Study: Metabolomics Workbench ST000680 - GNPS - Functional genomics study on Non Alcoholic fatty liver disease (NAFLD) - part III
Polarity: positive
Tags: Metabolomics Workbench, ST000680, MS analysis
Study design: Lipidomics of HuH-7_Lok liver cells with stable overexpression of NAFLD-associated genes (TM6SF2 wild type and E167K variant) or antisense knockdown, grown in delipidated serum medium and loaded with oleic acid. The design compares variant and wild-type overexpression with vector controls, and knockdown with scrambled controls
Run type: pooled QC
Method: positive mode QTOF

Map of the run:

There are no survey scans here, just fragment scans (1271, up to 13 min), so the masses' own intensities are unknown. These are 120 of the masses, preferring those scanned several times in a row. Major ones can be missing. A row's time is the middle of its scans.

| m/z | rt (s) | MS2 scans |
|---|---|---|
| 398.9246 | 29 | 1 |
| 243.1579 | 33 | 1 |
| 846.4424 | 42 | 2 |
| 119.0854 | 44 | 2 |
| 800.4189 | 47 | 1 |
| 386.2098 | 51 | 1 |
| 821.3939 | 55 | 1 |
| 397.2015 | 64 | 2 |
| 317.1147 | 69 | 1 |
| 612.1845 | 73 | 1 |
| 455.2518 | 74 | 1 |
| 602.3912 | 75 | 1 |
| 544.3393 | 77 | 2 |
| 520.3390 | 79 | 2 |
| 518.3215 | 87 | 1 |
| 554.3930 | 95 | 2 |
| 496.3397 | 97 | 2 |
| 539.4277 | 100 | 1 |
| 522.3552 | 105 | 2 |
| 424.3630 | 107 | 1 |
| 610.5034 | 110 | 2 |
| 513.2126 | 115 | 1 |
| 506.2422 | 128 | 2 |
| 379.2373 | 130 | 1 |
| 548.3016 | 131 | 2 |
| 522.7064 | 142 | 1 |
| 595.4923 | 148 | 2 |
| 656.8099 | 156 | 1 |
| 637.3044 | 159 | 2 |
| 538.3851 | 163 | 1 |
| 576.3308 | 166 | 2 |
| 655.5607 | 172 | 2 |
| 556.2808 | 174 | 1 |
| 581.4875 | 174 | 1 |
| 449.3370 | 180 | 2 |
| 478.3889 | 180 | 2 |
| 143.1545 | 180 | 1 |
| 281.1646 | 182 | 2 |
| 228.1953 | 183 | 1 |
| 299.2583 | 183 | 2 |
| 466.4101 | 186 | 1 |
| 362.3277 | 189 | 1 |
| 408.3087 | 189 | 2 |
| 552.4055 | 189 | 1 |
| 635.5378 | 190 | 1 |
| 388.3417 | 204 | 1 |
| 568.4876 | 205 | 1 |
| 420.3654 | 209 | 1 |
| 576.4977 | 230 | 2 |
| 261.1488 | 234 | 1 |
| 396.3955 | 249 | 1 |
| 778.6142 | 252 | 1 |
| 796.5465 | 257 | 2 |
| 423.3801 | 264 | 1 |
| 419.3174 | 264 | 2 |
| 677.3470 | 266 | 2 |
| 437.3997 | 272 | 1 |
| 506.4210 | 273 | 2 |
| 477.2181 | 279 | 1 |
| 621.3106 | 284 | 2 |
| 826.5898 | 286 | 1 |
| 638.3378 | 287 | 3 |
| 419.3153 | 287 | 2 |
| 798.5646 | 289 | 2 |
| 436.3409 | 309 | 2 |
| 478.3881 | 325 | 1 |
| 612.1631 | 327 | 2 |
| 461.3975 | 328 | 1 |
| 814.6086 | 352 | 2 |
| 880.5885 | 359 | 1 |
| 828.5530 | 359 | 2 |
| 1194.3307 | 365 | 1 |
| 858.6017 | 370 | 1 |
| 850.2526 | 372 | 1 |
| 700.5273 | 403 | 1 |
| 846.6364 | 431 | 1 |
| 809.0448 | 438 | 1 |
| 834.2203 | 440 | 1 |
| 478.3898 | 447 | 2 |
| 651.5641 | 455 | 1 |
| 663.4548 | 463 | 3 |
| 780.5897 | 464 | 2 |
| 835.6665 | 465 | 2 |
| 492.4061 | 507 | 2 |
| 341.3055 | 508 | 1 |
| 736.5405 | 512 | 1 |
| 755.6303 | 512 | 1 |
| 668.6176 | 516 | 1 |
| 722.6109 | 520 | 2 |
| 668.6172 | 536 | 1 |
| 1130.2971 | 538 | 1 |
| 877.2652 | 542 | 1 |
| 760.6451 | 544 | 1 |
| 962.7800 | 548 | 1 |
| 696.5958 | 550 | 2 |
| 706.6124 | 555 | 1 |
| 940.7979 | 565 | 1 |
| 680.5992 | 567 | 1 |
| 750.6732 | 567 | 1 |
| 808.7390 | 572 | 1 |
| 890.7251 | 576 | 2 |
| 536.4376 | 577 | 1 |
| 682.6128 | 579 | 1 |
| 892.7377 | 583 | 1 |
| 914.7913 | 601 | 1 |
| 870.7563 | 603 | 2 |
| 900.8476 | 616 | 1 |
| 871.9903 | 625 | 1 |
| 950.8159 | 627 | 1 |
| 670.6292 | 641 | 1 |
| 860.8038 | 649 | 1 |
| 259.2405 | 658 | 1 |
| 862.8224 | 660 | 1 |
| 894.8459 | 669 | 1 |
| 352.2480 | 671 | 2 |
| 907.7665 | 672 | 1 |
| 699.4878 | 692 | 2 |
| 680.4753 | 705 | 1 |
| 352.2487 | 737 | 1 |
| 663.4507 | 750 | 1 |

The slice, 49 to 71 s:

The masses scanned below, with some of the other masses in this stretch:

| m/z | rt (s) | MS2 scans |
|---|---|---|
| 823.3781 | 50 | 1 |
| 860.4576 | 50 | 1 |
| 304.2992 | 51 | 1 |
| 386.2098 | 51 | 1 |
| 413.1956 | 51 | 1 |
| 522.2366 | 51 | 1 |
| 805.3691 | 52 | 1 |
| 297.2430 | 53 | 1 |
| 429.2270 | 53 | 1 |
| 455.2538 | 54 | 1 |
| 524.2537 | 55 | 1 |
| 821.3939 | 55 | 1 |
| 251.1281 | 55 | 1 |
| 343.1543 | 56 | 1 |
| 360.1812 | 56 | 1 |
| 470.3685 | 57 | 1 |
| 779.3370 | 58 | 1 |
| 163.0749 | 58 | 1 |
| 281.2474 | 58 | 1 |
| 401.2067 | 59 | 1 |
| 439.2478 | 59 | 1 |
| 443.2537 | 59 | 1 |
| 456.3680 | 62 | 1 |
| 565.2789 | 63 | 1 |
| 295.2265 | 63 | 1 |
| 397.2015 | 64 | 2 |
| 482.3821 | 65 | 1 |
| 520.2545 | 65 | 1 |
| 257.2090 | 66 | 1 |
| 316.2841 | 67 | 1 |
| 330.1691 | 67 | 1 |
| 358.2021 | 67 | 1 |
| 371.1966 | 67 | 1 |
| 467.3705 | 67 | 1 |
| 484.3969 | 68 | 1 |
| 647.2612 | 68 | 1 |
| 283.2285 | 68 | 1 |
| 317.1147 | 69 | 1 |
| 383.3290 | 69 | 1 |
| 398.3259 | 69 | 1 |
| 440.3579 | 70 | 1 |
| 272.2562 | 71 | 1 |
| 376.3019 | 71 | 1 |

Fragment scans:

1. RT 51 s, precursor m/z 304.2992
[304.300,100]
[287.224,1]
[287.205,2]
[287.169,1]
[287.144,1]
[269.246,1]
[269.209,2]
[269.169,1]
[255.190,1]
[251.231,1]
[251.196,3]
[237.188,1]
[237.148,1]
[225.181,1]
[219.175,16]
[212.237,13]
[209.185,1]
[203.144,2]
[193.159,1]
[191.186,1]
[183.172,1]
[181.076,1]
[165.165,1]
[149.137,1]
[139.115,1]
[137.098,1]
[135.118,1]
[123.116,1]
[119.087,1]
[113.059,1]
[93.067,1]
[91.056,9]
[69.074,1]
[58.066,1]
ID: Ion formula C21H38N+; adduct and structure open.

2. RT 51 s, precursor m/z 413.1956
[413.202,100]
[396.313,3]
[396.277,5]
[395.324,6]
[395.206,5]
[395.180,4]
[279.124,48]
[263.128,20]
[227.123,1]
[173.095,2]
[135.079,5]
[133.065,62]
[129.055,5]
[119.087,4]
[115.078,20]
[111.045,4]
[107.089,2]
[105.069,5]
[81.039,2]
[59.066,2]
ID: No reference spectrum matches. No formula scored well. Fragments with one fitting formula: 129.055 C6H9O3+, 111.045 C6H7O2+.

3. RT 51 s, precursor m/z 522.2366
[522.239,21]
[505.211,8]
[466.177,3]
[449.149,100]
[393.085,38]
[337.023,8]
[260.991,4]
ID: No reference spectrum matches. Tentative formulas, best first: C23H40NO10S+ 0.42.

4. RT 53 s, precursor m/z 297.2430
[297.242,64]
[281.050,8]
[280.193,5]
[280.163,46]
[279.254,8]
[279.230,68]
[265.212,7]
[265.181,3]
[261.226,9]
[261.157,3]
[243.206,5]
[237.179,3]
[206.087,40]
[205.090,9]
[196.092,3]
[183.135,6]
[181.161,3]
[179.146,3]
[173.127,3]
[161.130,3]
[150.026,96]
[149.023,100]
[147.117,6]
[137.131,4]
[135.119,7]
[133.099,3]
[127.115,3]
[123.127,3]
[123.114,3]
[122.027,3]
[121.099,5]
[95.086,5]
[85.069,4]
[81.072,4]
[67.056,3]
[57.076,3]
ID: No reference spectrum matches. No formula scored well. Fragments with one fitting formula: 95.086 C7H11+.

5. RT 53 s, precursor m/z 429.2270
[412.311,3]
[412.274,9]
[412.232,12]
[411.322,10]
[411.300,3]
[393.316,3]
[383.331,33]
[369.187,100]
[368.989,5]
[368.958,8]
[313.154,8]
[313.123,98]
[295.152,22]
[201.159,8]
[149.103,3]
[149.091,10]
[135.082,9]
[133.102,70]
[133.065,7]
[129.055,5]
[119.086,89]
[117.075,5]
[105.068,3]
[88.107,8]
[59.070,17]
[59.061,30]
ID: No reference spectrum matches. No formula scored well. Fragments with one fitting formula: 149.091 C5H13N2O3+, 133.102 C10H13+, 59.061 C2H7N2+.

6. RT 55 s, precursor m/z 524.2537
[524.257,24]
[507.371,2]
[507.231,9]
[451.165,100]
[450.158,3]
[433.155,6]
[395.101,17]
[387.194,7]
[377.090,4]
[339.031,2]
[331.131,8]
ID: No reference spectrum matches. No formula scored well.

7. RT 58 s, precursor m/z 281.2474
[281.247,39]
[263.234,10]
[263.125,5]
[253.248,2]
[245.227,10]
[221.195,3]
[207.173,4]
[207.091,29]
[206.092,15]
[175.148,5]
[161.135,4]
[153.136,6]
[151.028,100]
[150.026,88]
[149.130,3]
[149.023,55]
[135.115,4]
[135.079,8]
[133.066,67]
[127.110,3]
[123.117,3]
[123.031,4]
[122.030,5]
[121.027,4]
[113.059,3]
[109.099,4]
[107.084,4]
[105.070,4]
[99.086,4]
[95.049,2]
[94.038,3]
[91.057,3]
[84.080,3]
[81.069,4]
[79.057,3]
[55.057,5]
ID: Ion formula probably C18H33O2+. Another ion of the same compound would help confirm this. Some main peaks are unassigned, so the spectrum may be mixed.

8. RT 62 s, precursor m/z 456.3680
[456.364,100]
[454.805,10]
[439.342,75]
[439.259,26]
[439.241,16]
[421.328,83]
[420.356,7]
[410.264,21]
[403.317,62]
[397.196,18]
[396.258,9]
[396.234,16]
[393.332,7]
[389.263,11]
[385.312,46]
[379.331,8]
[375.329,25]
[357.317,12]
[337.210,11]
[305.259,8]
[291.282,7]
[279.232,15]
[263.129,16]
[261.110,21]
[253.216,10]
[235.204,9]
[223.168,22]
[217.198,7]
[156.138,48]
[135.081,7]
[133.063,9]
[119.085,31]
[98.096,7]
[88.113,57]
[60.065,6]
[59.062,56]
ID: Ion formula probably C26H50NO5+.

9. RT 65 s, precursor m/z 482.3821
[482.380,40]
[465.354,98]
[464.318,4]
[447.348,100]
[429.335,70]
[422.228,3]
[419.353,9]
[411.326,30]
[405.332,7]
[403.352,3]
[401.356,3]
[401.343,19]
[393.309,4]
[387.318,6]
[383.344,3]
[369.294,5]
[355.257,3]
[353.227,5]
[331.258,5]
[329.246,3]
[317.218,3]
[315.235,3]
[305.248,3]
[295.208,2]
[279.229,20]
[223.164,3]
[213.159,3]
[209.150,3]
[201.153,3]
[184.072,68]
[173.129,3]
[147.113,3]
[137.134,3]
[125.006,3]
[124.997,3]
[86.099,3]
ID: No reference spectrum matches. Tentative formulas, best first: C28H52NO5+ 0.70. The first would be C28H48O5 as [M+NH4]+. Assuming C28H52NO5+: assigned product ions: 465.354 C28H49O5+, 447.348 C28H47O4+, 429.335 C28H45O3+, 419.353 C27H47O3+, 411.326 C28H43O2+, 401.343 C27H45O2+. Precursor loses NH3 to 465.354.

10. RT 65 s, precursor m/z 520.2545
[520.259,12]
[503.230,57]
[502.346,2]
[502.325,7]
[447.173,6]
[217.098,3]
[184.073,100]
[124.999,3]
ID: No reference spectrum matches. Tentative formulas, best first: C31H35N3NaO3+ 0.08.

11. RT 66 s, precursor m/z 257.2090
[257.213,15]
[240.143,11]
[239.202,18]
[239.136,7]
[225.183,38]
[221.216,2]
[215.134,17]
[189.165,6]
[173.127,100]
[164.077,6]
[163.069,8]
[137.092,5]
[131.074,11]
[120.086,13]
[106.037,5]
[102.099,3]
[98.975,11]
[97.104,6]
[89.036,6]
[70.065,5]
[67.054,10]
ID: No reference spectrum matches. No formula scored well. Precursor loses CH4O to 225.183. Fragments with one fitting formula: 67.054 C5H7+.

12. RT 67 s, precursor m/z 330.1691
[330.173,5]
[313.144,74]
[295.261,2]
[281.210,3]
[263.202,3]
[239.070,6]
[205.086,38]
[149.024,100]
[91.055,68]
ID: Benzyl butyl phthalate, CCCCOC(=O)c1ccccc1C(=O)OCc1ccccc1 or a close isomer (C19H20O4, [M+NH4]+). Estimated probability 0.99. Class: Benzene and substituted derivatives.
Assigned peaks:
91.055 = C7H7+
149.024 = C8H5O3+
205.086 = C12H13O3+
313.144 = C19H21O4+ (NH3 lost)
330.173 = C19H24NO4+ precursor

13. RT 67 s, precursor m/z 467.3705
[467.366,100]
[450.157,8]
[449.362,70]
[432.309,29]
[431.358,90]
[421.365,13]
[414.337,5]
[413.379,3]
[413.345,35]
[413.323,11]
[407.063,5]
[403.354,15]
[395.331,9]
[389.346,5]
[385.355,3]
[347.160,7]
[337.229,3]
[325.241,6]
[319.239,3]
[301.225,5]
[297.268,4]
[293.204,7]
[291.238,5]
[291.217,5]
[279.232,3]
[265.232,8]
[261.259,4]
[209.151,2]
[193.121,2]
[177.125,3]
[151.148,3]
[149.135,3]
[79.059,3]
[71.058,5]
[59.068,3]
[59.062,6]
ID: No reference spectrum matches. No formula scored well. Precursor loses CH2O2 to 421.365, CH2O2 + H2O to 403.354.

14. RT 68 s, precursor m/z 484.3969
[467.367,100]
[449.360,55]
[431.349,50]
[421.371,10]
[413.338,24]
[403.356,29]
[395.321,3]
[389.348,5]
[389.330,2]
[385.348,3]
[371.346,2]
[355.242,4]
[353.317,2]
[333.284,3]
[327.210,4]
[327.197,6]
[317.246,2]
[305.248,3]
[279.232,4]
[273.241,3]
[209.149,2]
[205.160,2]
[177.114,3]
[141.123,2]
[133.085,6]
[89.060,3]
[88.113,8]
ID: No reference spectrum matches. No formula scored well. Precursor loses H2O + NH3 to 449.360. Fragments with one fitting formula: 88.113 C5H14N+.

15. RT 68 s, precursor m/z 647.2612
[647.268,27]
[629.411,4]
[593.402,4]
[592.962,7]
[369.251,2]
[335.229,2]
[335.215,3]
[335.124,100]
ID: Elutes with scan 12, and the two masses fit one molecule, C19H20O4, as [M+NH4]+ there and [2M+Na]+ here. The ion is then C38H40NaO8+.
Assigned peaks:
335.124 = C19H20NaO4+
647.268 = C38H40NaO8+ precursor

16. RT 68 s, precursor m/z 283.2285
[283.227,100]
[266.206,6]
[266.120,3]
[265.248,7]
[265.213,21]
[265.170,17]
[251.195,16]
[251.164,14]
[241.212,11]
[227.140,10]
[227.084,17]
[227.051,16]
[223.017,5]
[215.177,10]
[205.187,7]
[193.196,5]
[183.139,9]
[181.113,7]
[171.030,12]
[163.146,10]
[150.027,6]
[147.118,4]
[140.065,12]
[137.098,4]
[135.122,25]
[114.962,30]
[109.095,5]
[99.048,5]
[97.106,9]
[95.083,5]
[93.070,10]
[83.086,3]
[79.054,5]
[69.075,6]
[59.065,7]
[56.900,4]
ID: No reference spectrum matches. No formula scored well. Fragments with one fitting formula: 93.070 C7H9+, 83.086 C6H11+, 79.054 C6H7+.

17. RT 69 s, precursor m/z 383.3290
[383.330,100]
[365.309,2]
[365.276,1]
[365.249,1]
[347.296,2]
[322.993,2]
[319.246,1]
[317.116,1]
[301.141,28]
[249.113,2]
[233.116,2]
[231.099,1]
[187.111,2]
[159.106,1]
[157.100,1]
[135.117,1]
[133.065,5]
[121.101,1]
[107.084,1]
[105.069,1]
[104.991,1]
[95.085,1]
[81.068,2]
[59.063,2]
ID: Ion formula probably C27H43O+. The call may need more than this one scan.

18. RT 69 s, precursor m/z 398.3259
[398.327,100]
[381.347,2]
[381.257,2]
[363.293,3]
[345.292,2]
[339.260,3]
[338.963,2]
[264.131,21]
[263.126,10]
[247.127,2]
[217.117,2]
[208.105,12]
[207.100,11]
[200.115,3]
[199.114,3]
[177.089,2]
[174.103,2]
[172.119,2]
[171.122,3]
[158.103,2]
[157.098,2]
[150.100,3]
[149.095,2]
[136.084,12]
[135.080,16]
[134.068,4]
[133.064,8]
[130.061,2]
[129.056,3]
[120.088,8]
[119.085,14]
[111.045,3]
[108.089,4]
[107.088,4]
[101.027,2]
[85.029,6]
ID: Ion formula probably C23H44NO4+.

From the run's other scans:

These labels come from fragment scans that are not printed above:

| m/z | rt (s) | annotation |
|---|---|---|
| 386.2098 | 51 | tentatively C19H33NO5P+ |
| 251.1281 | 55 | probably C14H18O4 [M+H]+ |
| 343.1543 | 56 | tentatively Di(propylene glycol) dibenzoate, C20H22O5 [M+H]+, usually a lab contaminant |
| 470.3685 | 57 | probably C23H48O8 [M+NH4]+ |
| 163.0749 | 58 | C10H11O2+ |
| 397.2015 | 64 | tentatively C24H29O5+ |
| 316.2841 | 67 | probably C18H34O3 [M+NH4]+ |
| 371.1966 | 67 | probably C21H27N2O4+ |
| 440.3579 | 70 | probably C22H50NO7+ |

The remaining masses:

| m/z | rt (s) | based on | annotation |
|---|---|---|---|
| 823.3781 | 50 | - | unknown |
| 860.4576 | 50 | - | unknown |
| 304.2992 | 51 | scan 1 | probably C21H38N+ |
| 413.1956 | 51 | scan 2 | unknown |
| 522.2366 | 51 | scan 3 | unknown |
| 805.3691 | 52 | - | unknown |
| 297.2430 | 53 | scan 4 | unknown |
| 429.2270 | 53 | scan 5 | unknown |
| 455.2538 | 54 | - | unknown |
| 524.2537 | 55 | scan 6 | unknown |
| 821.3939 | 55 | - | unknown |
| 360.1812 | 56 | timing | probably [M+NH4]+ of the molecule that gives 343.1543 (tentatively Di(propylene glycol) dibenzoate), usually a lab contaminant |
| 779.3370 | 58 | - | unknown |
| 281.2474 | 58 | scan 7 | tentatively C18H33O2+ (the spectrum may be mixed) |
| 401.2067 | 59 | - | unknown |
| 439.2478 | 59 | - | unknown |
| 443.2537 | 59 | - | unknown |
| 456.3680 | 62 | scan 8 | tentatively C26H50NO5+ |
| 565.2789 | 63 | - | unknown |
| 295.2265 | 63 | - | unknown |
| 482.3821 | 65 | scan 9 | unknown |
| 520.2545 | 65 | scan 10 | unknown |
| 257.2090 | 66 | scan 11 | unknown |
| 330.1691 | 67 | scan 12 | Benzyl butyl phthalate or an isomer, C19H20O4 [M+NH4]+, usually a lab contaminant |
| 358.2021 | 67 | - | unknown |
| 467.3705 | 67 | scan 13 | unknown |
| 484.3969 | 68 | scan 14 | unknown |
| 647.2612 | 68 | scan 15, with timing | probably [2M+Na]+ of the molecule that gives 330.1691 (Benzyl butyl phthalate or an isomer), usually a lab contaminant |
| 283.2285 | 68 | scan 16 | unknown |
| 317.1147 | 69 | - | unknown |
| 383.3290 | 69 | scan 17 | tentatively C27H43O+ |
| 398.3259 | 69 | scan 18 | tentatively C23H44NO4+ |
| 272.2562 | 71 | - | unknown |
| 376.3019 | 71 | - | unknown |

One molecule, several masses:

- At 56 s, 2 masses probably come from one molecule, tentatively Di(propylene glycol) dibenzoate (C20H22O5), usually a lab contaminant: 343.1543 [M+H]+ and 360.1812 [M+NH4]+.
- At 67 s, 2 masses probably come from one molecule, Benzyl butyl phthalate or an isomer (C19H20O4), usually a lab contaminant: 330.1691 [M+NH4]+ and 647.2612 [2M+Na]+.